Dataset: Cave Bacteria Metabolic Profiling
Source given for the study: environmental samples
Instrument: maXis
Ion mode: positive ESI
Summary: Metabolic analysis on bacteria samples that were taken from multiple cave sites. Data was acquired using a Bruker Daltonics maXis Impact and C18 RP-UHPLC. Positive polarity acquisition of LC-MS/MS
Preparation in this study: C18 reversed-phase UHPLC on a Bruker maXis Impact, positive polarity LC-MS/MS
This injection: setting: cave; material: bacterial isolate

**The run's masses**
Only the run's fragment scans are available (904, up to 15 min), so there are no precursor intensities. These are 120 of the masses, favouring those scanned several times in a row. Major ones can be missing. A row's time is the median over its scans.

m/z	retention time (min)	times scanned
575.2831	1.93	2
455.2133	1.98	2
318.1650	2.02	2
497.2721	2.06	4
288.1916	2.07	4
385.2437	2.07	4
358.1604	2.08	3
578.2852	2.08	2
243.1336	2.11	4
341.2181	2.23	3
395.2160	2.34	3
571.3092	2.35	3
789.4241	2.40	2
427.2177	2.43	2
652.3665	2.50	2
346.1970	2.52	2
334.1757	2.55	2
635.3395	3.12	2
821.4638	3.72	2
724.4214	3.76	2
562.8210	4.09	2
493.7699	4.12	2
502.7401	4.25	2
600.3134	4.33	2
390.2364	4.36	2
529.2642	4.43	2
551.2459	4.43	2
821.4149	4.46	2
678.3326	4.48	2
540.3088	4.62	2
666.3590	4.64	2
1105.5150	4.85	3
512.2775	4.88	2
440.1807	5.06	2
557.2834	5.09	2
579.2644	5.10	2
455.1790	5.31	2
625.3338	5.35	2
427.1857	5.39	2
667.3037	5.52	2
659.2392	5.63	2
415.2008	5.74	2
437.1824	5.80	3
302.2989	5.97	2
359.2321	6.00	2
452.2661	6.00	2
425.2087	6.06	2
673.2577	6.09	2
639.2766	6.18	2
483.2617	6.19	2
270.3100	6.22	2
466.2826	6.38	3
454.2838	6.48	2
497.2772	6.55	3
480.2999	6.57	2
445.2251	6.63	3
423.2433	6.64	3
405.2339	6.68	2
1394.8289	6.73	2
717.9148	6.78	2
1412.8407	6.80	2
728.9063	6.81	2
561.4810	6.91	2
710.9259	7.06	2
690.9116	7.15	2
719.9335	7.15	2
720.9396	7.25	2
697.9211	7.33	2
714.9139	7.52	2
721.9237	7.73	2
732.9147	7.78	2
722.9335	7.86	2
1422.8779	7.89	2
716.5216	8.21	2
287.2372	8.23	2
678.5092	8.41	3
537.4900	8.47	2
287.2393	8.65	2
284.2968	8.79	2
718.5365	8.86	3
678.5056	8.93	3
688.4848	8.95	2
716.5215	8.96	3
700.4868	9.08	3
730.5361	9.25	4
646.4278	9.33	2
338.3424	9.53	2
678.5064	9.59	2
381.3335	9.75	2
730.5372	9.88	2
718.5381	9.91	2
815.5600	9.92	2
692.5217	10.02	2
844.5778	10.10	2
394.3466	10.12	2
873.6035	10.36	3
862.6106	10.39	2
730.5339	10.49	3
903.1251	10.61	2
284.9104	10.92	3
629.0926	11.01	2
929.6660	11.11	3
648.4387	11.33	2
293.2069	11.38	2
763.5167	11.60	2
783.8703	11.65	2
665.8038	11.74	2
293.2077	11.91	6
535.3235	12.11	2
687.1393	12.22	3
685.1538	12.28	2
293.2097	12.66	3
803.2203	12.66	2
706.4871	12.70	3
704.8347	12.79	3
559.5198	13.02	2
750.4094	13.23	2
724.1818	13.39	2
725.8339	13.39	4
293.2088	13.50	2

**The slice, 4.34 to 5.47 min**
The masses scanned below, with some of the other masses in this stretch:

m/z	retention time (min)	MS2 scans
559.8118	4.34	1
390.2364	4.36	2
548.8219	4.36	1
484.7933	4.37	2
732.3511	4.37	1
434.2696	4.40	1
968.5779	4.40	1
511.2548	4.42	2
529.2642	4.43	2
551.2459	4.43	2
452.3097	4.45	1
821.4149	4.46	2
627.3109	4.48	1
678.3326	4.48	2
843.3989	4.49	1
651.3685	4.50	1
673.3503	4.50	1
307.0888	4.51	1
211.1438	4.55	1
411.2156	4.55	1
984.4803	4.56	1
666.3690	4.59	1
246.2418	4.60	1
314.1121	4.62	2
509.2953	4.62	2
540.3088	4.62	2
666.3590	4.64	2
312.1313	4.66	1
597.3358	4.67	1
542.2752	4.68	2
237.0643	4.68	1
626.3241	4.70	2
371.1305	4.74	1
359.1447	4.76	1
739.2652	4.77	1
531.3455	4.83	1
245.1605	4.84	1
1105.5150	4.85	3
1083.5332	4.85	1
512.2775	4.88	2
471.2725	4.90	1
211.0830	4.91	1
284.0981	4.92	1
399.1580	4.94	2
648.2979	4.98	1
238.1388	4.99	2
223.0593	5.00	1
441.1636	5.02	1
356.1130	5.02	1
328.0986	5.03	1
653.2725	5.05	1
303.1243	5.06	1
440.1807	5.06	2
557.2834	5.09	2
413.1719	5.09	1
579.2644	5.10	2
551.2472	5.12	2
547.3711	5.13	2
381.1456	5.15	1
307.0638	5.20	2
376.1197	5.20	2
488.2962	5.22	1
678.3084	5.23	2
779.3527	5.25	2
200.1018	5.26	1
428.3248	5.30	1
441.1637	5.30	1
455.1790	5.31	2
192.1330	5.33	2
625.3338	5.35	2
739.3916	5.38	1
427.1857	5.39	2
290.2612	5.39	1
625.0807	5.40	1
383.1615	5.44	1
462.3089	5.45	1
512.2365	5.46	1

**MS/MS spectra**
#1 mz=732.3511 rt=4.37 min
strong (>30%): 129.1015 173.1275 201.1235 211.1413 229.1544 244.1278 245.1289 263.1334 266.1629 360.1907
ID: Tentative formulas, best first: C41H54N3O5S2+ 0.29. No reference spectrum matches.

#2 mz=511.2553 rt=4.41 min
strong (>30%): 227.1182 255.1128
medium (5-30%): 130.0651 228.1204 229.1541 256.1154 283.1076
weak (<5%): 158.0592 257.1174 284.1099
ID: C27H35N4O6+; most likely C27H34N4O6 as [M+H]+. No structure assigned.
Peak formulas, by exact mass: 130.0651 = C9H8N+ | 227.1182 = C14H15N2O+ | 229.1541 = C11H21N2O3+ | 255.1128 = C15H15N2O2+ | 283.1076 = C16H15N2O3+

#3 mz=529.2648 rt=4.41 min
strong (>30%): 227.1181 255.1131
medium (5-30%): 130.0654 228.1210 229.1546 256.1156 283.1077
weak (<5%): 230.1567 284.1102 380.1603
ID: The ion is C27H37N4O7+. This ion alone may not settle the call.
Peak formulas, by exact mass: 130.0654 = C9H8N+ | 227.1181 = C14H15N2O+ | 229.1546 = C11H21N2O3+ | 255.1131 = C15H15N2O2+ | 283.1077 = C16H15N2O3+

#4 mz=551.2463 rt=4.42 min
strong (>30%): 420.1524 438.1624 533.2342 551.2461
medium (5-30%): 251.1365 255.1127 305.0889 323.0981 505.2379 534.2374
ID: Tentative composition C27H36N4NaO7+. A better scan would help confirm this.
Peak formulas, by exact mass: 505.2379 = C26H34N4NaO5+ (loss of CH2O2) | 533.2342 = C27H34N4NaO6+ (loss of H2O) | 551.2461 = precursor

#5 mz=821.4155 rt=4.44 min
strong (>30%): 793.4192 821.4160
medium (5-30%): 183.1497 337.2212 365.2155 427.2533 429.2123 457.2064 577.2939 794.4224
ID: C41H57N8O10+; most likely C41H56N8O10 as [M+H]+. No structure assigned.
Peak formulas, by exact mass: 183.1497 = C10H19N2O+ | 821.4160 = precursor

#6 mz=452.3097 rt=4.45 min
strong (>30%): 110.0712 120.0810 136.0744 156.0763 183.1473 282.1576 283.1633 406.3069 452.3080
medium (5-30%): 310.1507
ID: Precursor loses CH2O2 to 406.3069. Tentative formulas, best first: C24H42N3O5+ 0.39. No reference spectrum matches.

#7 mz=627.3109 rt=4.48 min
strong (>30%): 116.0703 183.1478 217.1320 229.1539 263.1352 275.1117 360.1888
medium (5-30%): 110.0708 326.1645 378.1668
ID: Fragments with one fitting formula: 116.0703 C5H10NO2+. No confident formula. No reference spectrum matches.

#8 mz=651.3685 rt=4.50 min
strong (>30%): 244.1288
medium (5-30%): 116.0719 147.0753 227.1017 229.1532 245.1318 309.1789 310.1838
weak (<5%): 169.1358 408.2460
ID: C31H51N6O9+; most likely C31H50N6O9 as [M+H]+. No structure assigned.
Peak formulas, by exact mass: 116.0719 = C5H10NO2+ | 229.1532 = C11H21N2O3+ | 244.1288 = C10H18N3O4+

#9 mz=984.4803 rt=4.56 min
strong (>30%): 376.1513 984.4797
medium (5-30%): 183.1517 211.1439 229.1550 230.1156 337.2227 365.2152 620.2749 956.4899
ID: Precursor loses CO to 956.4899. No confident formula. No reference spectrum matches.

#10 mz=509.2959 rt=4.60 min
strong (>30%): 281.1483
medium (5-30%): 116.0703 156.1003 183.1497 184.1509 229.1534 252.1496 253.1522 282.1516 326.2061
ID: C25H41N4O7+; most likely C25H40N4O7 as [M+H]+. No structure assigned. Class: Polypeptides.
Peak formulas, by exact mass: 116.0703 = C5H10NO2+ | 183.1497 = C10H19N2O+ | 229.1534 = C11H21N2O3+ | 252.1496 = C16H18N3+ | 326.2061 = C16H28N3O4+

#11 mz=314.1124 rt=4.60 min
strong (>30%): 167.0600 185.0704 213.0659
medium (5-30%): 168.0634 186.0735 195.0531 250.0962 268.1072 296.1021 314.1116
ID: [M+H]+ of C16H15N3O4; best candidate, uncertain: CC(O)C(NC(=O)c1cc2c(cn1)[nH]c1ccccc12)C(=O)O.
Peak formulas, by exact mass: 167.0600 = C11H7N2+ | 185.0704 = C11H9N2O+ | 213.0659 = C12H9N2O2+ | 250.0962 = C15H12N3O+ (loss of CH2O2 + H2O) | 268.1072 = C15H14N3O2+ (loss of CH2O2) | 296.1021 = C16H14N3O3+ (loss of H2O) | 314.1116 = precursor
Structure candidates for C16H15N3O4 [M+H]+, most likely first: CC(O)C(NC(=O)c1cc2c(cn1)[nH]c1ccccc12)C(=O)O: 0.61 | CC(O)C(NC(=O)c1nccc2c1[nH]c1ccccc12)C(=O)O (in silico): 0.04 | not listed: 0.35

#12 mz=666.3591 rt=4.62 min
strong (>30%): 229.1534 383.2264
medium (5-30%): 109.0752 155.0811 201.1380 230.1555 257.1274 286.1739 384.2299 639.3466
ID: C34H48N7O7+; most likely C34H47N7O7 as [M+H]+. No structure assigned.
Peak formulas, by exact mass: 109.0752 = C6H9N2+ | 155.0811 = C7H11N2O2+ | 201.1380 = C13H17N2+ | 229.1534 = C11H21N2O3+ | 639.3466 = C33H47N6O7+ (loss of HCN)

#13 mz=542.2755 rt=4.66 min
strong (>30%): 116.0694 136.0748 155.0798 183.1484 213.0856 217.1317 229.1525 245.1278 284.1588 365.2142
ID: Fragments with one fitting formula: 116.0694 C5H10NO2+. No confident formula. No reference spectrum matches.

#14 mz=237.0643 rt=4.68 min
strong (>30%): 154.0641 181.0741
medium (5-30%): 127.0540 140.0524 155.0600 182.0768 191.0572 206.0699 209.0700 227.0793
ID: Tentative composition C14H9N2O2+.
Peak formulas, by exact mass: 127.0540 = C10H7+ | 154.0641 = C11H8N+ (loss of C3HNO2) | 155.0600 = C10H7N2+ (loss of C4H2O2) | 181.0741 = C12H9N2+ (loss of C2O2) | 209.0700 = C13H9N2O+ (loss of CO)

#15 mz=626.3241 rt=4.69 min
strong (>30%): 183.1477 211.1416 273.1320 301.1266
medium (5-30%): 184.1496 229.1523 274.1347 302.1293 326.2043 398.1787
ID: C31H44N7O7+; most likely C31H43N7O7 as [M+H]+. No structure assigned.
Peak formulas, by exact mass: 211.1416 = C6H19N4O4+ | 229.1523 = C11H21N2O3+

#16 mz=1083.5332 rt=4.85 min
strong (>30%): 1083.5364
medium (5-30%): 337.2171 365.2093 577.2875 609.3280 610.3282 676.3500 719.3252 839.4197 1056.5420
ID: No confident formula. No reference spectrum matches.

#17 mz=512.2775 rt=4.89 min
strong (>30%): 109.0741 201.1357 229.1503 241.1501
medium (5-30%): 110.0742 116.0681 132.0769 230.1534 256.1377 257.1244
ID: No confident formula. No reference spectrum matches.

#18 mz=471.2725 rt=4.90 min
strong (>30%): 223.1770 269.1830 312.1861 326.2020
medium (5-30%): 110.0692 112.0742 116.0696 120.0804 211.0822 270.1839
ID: Fragments with one fitting formula: 116.0696 C5H10NO2+. No confident formula. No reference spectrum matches.

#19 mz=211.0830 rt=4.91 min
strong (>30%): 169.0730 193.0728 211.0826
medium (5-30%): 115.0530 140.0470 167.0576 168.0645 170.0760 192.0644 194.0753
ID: Precursor loses H2O to 193.0728, C2H2O to 169.0730. Tentative formulas, best first: C8H11N4O3+ 0.89. The first would be C8H10N4O3 as [M+H]+. Under C8H11N4O3+: fragments: 193.0728 C8H9N4O2+, 169.0730 C6H9N4O2+, 167.0576 C6H7N4O2+. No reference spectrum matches.

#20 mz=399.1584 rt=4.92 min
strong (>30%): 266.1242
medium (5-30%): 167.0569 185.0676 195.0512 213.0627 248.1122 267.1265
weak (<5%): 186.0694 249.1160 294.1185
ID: Tentative formulas, best first: C18H27N2O6S+ 0.10. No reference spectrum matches.

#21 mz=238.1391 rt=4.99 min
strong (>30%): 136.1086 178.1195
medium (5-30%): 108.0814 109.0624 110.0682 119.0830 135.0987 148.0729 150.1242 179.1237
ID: Precursor loses C2H4O2 to 178.1195. Fragments with one fitting formula: 108.0814 C7H10N+. Tentative formulas, best first: C8H20N3O5+ 0.13. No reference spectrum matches.

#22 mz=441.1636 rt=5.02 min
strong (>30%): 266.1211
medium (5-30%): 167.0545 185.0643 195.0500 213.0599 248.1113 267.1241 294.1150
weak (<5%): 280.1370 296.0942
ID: Tentative composition C19H21N8O5+.

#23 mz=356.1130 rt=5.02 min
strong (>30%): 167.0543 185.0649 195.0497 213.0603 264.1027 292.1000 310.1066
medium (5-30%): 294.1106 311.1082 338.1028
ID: Precursor loses H2O to 338.1028, CH2O2 to 310.1066, CH2O2 + H2O to 292.1000. No confident formula. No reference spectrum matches.

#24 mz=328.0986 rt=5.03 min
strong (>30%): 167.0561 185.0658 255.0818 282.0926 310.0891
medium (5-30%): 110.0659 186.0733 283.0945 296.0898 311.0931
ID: Precursor loses H2O to 310.0891, CH2O2 to 282.0926. Tentative formulas, best first: C18H15FNO4+ 0.45. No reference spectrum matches.

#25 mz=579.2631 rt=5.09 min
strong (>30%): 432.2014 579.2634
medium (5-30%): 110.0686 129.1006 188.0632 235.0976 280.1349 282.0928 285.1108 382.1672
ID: No confident formula. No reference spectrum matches.

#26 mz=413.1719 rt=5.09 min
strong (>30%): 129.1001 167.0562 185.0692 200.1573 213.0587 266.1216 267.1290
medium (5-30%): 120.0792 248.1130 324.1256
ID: No confident formula. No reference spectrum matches.

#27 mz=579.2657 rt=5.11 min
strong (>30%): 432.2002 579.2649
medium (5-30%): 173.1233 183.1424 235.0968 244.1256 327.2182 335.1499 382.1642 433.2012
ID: No confident formula. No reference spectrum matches.

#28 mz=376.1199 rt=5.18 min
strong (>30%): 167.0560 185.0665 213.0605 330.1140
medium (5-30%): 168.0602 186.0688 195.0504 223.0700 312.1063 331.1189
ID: Precursor loses CH2O2 to 330.1140, CH2O2 + H2O to 312.1063. No confident formula. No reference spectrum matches.

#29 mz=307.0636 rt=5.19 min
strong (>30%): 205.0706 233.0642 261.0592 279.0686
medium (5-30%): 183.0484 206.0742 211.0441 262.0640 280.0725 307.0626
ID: Precursor loses CO to 279.0686, CH2O2 to 261.0592, C2H2O3 to 233.0642. No confident formula. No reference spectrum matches.

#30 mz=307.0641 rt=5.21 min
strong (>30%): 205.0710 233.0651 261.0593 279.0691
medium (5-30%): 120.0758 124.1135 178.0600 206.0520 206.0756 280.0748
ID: Precursor loses CO to 279.0691, CH2O2 to 261.0593, C2H2O3 to 233.0651. Fragments with one fitting formula: 124.1135 C8H14N+. Tentative formulas, best first: C10H12N4NaO6+ 0.11. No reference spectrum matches.

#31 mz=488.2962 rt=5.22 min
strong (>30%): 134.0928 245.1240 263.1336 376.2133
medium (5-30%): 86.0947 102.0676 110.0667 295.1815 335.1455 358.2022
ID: Fragments with one fitting formula: 86.0947 C5H12N+. Often a marker: 86.0947 (leucine or isoleucine immonium); isomers are possible. No confident formula. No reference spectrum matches.

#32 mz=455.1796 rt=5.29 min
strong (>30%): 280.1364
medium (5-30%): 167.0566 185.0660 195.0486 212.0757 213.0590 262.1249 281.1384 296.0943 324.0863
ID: Tentative formulas, best first: C24H27N2O7+ 0.09. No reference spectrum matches.

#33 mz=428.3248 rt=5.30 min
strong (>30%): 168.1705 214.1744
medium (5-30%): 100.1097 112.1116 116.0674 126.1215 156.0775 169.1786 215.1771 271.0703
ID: Fragments with one fitting formula: 112.1116 C7H14N+. No confident formula. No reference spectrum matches.

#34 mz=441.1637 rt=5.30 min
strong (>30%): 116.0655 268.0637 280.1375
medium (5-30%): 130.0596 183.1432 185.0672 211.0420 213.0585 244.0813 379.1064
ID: No confident formula. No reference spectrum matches.

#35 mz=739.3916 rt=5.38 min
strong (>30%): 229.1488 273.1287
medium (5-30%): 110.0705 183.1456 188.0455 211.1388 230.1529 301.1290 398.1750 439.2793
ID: No confident formula. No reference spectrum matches.

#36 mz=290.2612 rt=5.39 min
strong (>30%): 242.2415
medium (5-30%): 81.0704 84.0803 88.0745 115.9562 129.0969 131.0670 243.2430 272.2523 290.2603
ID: Fragments with one fitting formula: 88.0745 C4H10NO+, 84.0803 C5H10N+, 81.0704 C6H9+. No confident formula. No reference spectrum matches.

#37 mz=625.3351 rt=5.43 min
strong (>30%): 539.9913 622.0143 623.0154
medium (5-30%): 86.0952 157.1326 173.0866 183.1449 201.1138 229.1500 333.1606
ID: Fragments with one fitting formula: 86.0952 C5H12N+. Often a marker: 86.0952 (leucine or isoleucine immonium); isomers are possible. No confident formula. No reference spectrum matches.

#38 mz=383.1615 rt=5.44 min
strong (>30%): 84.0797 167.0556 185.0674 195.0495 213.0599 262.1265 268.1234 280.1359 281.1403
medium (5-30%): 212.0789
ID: Fragments with one fitting formula: 84.0797 C5H10N+. Often a marker: 84.0797 (lysine or pipecolate immonium); isomers are possible. No confident formula. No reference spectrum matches.

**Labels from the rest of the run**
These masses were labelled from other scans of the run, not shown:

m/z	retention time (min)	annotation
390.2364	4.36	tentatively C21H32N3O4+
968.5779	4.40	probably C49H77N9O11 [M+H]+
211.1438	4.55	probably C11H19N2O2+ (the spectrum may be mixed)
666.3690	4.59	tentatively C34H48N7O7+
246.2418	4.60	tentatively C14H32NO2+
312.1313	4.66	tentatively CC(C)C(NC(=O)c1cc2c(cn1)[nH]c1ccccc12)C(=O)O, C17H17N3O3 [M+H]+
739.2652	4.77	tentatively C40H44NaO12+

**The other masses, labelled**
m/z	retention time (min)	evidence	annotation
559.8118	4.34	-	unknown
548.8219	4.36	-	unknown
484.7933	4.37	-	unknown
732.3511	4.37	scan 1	unknown
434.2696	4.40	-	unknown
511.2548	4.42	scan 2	probably C27H34N4O6 [M+H]+
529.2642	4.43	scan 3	probably C27H37N4O7+
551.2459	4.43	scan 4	tentatively C27H36N4NaO7+
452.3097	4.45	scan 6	unknown
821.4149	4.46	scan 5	probably C41H56N8O10 [M+H]+
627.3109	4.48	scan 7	unknown
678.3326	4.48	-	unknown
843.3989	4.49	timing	probably [M+Na]+ of the molecule that gives 821.4149 (C41H56N8O10)
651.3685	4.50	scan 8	probably C31H50N6O9 [M+H]+
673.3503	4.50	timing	probably [M+Na]+ of the molecule that gives 651.3685 (C31H50N6O9)
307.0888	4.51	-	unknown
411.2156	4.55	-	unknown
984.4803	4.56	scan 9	unknown
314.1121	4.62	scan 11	tentatively CC(O)C(NC(=O)c1cc2c(cn1)[nH]c1ccccc12)C(=O)O, C16H15N3O4 [M+H]+
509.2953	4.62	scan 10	probably C25H40N4O7 [M+H]+
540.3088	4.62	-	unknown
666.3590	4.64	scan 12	probably C34H47N7O7 [M+H]+
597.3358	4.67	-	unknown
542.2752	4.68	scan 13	unknown
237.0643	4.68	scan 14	tentatively C14H9N2O2+
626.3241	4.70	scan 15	probably C31H43N7O7 [M+H]+
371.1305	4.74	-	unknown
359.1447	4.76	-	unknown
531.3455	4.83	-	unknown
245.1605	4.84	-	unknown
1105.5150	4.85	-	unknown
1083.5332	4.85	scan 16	unknown
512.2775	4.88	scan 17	unknown
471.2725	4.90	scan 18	unknown
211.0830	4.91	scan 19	unknown
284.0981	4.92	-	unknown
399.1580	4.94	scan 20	unknown
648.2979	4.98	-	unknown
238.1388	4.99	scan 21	unknown
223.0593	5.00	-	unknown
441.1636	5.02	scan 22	tentatively C19H21N8O5+
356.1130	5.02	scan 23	unknown
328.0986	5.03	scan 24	unknown
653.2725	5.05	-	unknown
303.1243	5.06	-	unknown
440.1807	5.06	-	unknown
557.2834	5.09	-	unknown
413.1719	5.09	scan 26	unknown
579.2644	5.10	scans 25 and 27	unknown
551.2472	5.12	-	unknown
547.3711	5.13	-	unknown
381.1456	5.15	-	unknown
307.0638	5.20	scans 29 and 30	unknown
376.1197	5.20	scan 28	unknown
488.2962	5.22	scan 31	unknown
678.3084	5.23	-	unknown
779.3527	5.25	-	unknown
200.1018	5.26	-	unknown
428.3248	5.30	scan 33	unknown
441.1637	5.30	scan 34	unknown
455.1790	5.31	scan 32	unknown
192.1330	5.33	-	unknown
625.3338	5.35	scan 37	unknown
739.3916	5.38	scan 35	unknown
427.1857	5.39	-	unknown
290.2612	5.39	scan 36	unknown
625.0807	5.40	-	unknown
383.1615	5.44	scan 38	unknown
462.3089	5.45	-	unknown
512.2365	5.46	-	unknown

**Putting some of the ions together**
- At 4.46 min, 2 masses probably come from one molecule, C41H56N8O10: 821.4149 [M+H]+ and 843.3989 [M+Na]+.
- At 4.50 min, 2 masses probably come from one molecule, C31H50N6O9: 651.3685 [M+H]+ and 673.3503 [M+Na]+.